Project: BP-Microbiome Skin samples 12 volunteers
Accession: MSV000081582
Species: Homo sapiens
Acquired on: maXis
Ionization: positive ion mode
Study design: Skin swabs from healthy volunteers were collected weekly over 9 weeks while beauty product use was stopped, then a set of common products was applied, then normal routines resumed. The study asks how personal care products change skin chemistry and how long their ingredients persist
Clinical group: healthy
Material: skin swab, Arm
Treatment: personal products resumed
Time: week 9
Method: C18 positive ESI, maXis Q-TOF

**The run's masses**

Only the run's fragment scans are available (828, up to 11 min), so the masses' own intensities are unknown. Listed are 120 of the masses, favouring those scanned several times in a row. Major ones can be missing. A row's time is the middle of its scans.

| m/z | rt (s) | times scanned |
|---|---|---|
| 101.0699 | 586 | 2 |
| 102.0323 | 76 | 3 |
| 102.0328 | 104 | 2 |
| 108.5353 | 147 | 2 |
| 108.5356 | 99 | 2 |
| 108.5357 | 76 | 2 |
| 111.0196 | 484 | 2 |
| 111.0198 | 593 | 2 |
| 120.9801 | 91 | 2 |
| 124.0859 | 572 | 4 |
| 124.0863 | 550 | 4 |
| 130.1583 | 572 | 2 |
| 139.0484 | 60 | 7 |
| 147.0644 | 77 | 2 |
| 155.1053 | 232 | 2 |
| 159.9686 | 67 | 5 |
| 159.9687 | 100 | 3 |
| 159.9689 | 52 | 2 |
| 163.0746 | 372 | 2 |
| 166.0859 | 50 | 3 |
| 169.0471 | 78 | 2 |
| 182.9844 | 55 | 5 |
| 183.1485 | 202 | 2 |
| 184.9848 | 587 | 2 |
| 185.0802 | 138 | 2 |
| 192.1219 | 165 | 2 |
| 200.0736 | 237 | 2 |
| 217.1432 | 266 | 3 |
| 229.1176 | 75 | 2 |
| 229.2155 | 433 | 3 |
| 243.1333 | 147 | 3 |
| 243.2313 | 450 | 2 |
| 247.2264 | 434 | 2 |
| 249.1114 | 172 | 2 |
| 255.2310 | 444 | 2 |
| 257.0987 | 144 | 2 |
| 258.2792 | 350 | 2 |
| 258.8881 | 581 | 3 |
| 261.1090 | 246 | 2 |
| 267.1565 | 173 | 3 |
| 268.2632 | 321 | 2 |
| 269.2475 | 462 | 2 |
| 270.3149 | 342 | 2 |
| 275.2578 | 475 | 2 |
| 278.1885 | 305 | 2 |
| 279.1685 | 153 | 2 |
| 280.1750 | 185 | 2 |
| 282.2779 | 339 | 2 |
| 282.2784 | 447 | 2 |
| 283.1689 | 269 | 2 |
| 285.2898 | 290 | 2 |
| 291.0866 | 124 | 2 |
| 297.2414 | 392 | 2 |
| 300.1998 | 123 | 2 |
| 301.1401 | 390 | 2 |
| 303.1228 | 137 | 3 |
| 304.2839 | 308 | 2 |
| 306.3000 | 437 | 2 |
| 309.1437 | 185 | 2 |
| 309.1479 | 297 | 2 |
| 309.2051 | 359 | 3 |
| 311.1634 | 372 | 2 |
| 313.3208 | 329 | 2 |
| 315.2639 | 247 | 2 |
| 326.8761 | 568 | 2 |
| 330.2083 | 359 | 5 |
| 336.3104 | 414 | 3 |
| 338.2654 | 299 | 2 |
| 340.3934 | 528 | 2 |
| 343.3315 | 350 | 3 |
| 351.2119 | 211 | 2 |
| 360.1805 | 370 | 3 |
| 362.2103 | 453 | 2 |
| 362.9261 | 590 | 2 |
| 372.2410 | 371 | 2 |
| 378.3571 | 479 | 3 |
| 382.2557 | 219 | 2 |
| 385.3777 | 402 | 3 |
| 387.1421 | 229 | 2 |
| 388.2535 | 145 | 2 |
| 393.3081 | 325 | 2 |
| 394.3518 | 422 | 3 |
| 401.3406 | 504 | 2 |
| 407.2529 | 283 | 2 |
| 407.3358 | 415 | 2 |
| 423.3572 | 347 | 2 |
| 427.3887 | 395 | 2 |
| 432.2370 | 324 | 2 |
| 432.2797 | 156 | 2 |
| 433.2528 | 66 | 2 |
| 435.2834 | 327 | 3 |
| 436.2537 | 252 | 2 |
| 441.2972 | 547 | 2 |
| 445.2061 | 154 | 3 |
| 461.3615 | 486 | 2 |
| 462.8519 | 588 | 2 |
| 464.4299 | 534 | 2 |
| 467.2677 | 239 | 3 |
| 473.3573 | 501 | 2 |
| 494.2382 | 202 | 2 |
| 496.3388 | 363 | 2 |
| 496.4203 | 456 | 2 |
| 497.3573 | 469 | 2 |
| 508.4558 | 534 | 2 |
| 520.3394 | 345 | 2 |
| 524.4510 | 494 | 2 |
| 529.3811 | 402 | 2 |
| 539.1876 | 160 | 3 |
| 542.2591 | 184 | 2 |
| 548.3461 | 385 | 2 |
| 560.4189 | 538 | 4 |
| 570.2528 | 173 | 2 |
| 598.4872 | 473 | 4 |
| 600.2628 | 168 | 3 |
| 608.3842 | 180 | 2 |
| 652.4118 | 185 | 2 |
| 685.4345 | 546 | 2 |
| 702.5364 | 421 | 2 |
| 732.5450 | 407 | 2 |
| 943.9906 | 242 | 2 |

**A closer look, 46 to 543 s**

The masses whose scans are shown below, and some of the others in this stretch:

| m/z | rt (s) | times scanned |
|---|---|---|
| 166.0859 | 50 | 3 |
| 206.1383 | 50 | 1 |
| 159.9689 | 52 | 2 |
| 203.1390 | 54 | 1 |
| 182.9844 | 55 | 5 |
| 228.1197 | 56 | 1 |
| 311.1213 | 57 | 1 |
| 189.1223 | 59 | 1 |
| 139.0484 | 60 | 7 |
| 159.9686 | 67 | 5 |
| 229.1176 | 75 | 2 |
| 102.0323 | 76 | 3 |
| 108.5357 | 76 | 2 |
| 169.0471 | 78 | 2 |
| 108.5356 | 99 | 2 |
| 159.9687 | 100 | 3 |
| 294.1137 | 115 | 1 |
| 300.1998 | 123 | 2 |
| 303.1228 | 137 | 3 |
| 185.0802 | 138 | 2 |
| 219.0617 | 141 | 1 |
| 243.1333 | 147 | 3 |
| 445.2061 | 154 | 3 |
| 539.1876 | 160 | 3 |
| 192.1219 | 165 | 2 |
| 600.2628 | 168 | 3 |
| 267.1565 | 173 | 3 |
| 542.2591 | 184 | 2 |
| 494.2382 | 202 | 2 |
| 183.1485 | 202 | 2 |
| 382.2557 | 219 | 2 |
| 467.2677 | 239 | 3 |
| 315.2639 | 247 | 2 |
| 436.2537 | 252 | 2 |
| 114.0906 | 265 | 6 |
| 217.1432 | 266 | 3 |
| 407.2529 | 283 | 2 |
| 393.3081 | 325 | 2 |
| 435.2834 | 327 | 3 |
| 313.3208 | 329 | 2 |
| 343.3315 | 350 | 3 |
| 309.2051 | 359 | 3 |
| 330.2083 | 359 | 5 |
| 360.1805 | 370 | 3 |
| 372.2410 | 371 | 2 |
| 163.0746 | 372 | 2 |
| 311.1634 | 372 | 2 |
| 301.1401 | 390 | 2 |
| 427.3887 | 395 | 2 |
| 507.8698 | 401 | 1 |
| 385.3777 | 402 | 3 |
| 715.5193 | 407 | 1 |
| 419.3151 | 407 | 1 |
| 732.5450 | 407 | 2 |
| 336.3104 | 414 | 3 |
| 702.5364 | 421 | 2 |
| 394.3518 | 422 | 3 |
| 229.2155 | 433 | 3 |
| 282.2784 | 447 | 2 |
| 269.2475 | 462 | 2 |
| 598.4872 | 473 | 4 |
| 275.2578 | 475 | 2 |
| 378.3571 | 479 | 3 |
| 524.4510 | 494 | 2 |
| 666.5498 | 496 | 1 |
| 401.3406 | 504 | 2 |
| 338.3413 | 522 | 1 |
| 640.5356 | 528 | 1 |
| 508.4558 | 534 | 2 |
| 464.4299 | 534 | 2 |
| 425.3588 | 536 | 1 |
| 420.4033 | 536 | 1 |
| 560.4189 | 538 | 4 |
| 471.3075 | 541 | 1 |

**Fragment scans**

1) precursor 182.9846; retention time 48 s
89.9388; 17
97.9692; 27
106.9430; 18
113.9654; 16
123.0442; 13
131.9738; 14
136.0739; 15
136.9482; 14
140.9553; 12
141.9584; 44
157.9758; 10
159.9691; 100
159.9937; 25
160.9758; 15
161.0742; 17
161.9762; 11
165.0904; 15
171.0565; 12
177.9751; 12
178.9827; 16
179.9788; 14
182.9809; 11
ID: Reads as inorganic or metal-containing ion. This scan alone may not settle the call. Estimated probability 0.78.

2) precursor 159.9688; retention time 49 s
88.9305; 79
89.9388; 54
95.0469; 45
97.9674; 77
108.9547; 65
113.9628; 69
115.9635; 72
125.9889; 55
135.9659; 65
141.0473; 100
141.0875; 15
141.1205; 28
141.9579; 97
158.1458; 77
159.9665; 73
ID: Neutral losses: H2O to 141.9579, CH2O2 to 113.9628.

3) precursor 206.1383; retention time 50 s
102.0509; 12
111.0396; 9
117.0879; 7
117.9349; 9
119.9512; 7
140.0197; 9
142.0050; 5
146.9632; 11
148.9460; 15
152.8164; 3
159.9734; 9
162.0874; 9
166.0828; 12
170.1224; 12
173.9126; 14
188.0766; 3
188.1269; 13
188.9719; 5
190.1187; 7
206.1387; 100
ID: Composition C9H20NO4+; not identified further. This scan alone may not settle the call.

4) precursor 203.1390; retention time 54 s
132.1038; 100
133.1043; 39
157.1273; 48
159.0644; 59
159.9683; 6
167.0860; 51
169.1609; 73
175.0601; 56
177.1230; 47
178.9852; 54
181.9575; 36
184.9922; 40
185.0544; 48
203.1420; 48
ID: Composition C9H19N2O3+; not identified further. This scan alone may not settle the call. Some main peaks are unassigned, so the spectrum may be mixed.

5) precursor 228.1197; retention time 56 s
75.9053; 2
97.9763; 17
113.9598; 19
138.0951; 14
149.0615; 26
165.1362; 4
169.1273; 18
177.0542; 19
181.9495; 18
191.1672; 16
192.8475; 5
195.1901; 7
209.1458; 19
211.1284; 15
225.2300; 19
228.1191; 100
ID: Composition C9H19NNaO4+; not identified further. Another ion of the same compound would help confirm this. Some main peaks are unassigned, so the spectrum may be mixed.

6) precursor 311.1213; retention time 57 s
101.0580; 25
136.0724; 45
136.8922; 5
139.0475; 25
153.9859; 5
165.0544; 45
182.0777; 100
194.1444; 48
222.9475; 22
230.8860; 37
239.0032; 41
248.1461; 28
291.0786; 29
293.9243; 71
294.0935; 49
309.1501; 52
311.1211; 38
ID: Best ion formula, uncertain: C14H19N2O6+. This scan alone may not settle the call. Some main peaks are unassigned, so the spectrum may be mixed.

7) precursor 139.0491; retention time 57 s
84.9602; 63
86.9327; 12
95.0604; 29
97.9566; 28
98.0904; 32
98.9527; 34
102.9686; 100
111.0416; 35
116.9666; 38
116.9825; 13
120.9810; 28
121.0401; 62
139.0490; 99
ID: Composition C6H7N2O2+; not identified further. This scan alone may not settle the call. Some main peaks are unassigned, so the spectrum may be mixed.

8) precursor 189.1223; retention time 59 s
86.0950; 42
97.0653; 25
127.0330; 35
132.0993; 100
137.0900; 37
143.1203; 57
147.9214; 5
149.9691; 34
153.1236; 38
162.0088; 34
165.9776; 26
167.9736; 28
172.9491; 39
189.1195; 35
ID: Composition C8H17N2O3+; not identified further. This scan alone may not settle the call. Some main peaks are unassigned, so the spectrum may be mixed.

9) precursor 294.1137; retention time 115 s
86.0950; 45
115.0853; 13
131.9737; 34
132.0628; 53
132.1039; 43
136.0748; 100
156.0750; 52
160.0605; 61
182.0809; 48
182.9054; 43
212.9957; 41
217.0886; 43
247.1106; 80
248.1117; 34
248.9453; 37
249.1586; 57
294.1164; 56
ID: Low-mass fragments fit 115.0853 C5H11N2O+, 86.0950 C5H12N+. Possible markers: 86.0950 (leucine or isoleucine immonium).

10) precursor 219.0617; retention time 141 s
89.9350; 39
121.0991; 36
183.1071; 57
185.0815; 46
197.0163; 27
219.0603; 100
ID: Best ion formula, uncertain: C10H12NaO4+. Another ion of the same compound would help confirm this. Some main peaks are unassigned, so the spectrum may be mixed.

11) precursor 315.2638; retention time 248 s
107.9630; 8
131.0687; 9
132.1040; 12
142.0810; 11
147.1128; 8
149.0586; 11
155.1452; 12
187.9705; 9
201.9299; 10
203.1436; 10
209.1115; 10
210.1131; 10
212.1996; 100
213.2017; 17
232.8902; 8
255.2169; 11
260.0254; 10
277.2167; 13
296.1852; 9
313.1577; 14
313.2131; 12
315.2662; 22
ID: Composition C17H35N2O3+; not identified further. This scan alone may not settle the call. Estimated probability 0.97.
Structure candidates for C17H34N2O3 [M+H]+, most likely first: 2-[3-(decanoylamino)propyl-dimethylazaniumyl]acetate, CCCCCCCCCC(=O)NCCC[N+](C)(C)CC(=O)[O-] (0.48); none of these (0.52)
Peaks: m/z 315.2662 C17H35N2O3+ (precursor); m/z 212.1996 C13H26NO+; m/z 149.0586 C9H9O2+; m/z 147.1128 C6H15N2O2+; m/z 131.0687 C6H11O3+

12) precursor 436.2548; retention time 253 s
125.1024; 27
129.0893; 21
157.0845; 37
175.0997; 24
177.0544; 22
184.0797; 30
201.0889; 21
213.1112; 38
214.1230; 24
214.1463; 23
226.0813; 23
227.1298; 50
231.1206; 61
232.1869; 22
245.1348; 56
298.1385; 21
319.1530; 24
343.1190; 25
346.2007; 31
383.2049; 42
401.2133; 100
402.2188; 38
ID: Composition C20H38NO9+; not identified further. This scan alone may not settle the call. Estimated probability 0.97.
Peaks: m/z 401.2133 C20H33O8+ loss of H2O + NH3; m/z 383.2049 C20H31O7+ loss of 2 H2O + NH3; m/z 346.2007 C20H28NO4+; m/z 319.1530 C18H23O5+; m/z 231.1206 C11H19O5+; m/z 214.1230 C14H16NO+; m/z 213.1112 C11H17O4+; m/z 201.0889 C13H13O2+; m/z 184.0797 C5H14NO6+; m/z 177.0544 C10H9O3+; m/z 157.0845 C8H13O3+

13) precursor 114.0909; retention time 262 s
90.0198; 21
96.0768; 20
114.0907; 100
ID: Best ion formula, uncertain: C6H12NO+. This scan alone may not settle the call.

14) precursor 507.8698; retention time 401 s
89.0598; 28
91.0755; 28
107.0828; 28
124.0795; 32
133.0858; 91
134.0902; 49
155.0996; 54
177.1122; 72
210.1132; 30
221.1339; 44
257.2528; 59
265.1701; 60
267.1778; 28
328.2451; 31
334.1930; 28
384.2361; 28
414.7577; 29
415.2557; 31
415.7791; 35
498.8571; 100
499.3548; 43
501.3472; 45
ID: Low-mass fragments fit 91.0755 C4H11O2+, 89.0598 C4H9O2+. Possible markers: 89.0598 (polyethylene glycol unit).

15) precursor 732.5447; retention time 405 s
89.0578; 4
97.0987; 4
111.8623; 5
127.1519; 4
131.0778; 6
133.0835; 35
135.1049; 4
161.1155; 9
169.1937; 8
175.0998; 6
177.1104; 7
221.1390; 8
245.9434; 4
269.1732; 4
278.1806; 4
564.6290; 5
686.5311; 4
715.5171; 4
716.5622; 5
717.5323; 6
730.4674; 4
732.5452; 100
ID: Ion C36H78NO13+, likely [M+NH4]+ of C36H74O13; structure open.

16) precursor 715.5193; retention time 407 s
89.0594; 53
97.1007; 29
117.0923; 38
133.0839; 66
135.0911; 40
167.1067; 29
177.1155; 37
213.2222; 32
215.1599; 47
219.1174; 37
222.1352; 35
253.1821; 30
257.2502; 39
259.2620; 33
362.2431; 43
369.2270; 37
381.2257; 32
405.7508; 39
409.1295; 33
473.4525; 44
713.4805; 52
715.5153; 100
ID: Appears at about the same time as scan 15, and the two masses fit one molecule, C36H74O13, as [M+NH4]+ there and [M+H]+ here. The ion is then C36H75O13+.

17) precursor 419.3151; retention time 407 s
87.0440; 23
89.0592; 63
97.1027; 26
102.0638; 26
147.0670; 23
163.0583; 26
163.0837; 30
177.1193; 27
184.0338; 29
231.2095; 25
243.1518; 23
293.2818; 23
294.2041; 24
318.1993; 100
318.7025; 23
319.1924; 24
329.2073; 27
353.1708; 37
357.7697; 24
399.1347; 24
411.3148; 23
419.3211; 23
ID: Best ion formula, uncertain: C26H43O4+. Some main peaks are unassigned, so the spectrum may be mixed.

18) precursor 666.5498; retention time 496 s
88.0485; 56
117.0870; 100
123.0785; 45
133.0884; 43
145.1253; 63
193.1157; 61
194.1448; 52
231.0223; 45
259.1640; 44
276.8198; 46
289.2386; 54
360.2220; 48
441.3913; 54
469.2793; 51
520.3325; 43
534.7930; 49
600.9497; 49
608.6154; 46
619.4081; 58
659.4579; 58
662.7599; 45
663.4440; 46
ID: Best ion formula, uncertain: C36H76NO9+. This scan alone may not settle the call. Some main peaks are unassigned, so the spectrum may be mixed.

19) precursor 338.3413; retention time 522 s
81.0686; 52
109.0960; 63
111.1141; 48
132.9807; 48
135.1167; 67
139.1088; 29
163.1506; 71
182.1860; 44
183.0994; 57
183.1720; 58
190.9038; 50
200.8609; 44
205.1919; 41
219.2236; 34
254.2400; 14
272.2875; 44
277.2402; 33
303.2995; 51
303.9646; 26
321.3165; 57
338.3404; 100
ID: Composition C22H44NO+; not identified further. This scan alone may not settle the call. Some main peaks are unassigned, so the spectrum may be mixed.

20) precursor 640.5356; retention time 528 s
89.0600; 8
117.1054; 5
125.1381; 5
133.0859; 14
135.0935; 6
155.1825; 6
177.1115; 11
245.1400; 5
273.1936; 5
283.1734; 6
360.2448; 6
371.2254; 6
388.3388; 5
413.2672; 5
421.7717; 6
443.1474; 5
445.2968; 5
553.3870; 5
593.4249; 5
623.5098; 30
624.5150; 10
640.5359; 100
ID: Ion C34H74NO9+, likely [M+NH4]+ of C34H70O9; structure open.

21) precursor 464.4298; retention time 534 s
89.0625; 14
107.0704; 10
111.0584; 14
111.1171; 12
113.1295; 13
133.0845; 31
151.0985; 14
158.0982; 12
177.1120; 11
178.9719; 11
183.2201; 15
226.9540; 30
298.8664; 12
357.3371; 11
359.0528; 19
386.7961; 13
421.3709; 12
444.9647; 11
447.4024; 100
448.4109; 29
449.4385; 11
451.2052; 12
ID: Best ion formula, uncertain: C26H58NO5+. Some main peaks are unassigned, so the spectrum may be mixed.

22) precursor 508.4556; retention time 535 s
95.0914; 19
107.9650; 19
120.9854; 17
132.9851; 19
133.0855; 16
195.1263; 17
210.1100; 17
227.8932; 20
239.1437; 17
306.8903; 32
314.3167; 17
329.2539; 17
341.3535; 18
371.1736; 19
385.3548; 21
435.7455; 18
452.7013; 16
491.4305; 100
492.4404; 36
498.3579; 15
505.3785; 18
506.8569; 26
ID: Composition C28H62NO6+; not identified further. This scan alone may not settle the call. Some main peaks are unassigned, so the spectrum may be mixed.

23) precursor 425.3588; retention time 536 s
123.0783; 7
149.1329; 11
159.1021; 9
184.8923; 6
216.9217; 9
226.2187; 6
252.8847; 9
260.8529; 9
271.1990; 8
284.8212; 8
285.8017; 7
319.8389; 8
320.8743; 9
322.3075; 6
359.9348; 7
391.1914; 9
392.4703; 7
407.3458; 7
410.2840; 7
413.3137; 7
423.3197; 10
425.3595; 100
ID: Best ion formula, uncertain: C24H50NaO4+. Another ion of the same compound would help confirm this.

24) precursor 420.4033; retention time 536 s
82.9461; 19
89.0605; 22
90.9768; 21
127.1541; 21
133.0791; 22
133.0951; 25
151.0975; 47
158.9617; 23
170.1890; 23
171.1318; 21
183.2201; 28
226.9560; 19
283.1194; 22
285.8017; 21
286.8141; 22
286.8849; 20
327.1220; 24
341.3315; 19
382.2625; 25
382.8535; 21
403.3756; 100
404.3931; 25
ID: Best ion formula, uncertain: C24H54NO4+. This scan alone may not settle the call. Some main peaks are unassigned, so the spectrum may be mixed.

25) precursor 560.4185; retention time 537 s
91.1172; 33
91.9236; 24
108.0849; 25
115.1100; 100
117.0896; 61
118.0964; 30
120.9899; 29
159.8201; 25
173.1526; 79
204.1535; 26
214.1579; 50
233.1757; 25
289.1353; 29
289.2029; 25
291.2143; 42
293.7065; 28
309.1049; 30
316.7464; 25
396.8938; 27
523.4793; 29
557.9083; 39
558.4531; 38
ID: Low-mass fragments fit 118.0964 C4H12N3O+.

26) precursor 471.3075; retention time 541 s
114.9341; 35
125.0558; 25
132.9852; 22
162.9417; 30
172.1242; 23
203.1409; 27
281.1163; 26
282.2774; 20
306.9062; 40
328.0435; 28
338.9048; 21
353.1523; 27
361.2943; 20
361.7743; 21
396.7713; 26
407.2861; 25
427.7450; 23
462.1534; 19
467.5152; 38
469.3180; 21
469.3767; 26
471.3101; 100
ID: Best ion formula, uncertain: C27H44NaO5+. Another ion of the same compound would help confirm this. Some main peaks are unassigned, so the spectrum may be mixed.

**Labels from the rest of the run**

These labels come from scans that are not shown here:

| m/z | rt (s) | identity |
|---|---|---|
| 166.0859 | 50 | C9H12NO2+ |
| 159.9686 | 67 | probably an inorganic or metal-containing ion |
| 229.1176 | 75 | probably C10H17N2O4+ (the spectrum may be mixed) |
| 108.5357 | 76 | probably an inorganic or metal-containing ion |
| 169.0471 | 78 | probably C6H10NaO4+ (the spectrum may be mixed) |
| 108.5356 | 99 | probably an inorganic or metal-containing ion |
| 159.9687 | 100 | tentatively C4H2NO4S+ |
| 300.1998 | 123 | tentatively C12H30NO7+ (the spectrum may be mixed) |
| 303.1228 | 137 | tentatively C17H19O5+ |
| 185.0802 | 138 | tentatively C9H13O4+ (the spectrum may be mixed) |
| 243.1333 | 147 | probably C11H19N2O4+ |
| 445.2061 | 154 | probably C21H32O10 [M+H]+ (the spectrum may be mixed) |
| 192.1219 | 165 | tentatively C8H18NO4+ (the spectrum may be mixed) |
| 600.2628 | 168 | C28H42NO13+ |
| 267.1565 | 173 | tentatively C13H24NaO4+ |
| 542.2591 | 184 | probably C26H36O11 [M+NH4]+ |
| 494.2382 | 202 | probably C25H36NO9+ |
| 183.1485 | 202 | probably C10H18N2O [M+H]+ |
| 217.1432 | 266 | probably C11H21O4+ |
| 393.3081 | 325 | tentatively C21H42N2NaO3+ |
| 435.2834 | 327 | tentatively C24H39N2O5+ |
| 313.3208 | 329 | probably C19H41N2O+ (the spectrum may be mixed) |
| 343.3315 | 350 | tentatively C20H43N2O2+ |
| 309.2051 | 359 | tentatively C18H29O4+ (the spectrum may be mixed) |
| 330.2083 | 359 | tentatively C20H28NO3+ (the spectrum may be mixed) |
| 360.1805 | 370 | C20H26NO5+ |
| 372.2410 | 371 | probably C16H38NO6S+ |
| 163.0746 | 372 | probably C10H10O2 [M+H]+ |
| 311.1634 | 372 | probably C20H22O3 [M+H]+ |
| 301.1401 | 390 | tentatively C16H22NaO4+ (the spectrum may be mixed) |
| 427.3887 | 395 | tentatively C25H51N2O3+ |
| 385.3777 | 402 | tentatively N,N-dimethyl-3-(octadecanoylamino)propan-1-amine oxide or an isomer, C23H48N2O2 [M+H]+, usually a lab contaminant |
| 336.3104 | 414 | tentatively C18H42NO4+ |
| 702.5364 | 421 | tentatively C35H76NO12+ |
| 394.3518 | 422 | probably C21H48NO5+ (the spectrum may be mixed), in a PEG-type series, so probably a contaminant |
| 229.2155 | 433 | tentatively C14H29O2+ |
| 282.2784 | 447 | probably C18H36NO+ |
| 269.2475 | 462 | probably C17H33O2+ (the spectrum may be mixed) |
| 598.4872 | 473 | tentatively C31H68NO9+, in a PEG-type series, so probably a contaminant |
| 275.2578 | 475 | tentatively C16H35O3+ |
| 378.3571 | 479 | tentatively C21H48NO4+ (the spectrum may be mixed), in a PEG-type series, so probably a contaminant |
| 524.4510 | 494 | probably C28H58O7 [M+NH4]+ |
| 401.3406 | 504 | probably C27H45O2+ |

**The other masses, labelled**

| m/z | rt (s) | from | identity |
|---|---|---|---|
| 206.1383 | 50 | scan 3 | probably C9H20NO4+ |
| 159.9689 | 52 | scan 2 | unknown |
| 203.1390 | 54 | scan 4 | probably C9H19N2O3+ (the spectrum may be mixed) |
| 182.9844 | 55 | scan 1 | probably an inorganic or metal-containing ion |
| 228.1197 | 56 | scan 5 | probably C9H19NNaO4+ (the spectrum may be mixed) |
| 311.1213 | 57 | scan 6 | tentatively C14H19N2O6+ (the spectrum may be mixed) |
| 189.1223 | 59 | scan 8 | probably C8H17N2O3+ (the spectrum may be mixed) |
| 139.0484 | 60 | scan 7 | probably C6H7N2O2+ (the spectrum may be mixed) |
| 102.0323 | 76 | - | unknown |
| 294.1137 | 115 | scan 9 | unknown |
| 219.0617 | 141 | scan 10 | tentatively C10H12NaO4+ (the spectrum may be mixed) |
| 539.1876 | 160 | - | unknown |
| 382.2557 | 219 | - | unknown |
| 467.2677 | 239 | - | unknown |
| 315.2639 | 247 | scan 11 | probably C17H35N2O3+ |
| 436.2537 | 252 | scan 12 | probably C20H38NO9+ |
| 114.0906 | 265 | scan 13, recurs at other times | tentatively C6H12NO+ (perhaps background, or a peak's tail) |
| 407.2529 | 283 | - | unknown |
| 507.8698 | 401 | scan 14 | unknown |
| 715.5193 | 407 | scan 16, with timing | probably [M+H]+ of the molecule that gives 732.5450 (C36H74O13) |
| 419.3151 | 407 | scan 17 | tentatively C26H43O4+ (the spectrum may be mixed), in a PEG-type series, so probably a contaminant |
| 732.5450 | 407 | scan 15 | probably C36H74O13 [M+NH4]+ |
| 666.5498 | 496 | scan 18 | tentatively C36H76NO9+ (the spectrum may be mixed) |
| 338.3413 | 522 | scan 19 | probably C22H44NO+ (the spectrum may be mixed) |
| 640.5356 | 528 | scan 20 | probably C34H70O9 [M+NH4]+ |
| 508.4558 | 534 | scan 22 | probably C28H62NO6+ (the spectrum may be mixed) |
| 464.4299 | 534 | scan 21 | tentatively C26H58NO5+ (the spectrum may be mixed) |
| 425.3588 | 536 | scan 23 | tentatively C24H50NaO4+ |
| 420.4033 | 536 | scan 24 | tentatively C24H54NO4+ (the spectrum may be mixed) |
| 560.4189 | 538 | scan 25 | unknown |
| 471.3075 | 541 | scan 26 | tentatively C27H44NaO5+ (the spectrum may be mixed) |

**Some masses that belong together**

- At 407 s, 2 masses probably come from one molecule, C36H74O13: 732.5450 [M+NH4]+ and 715.5193 [M+H]+.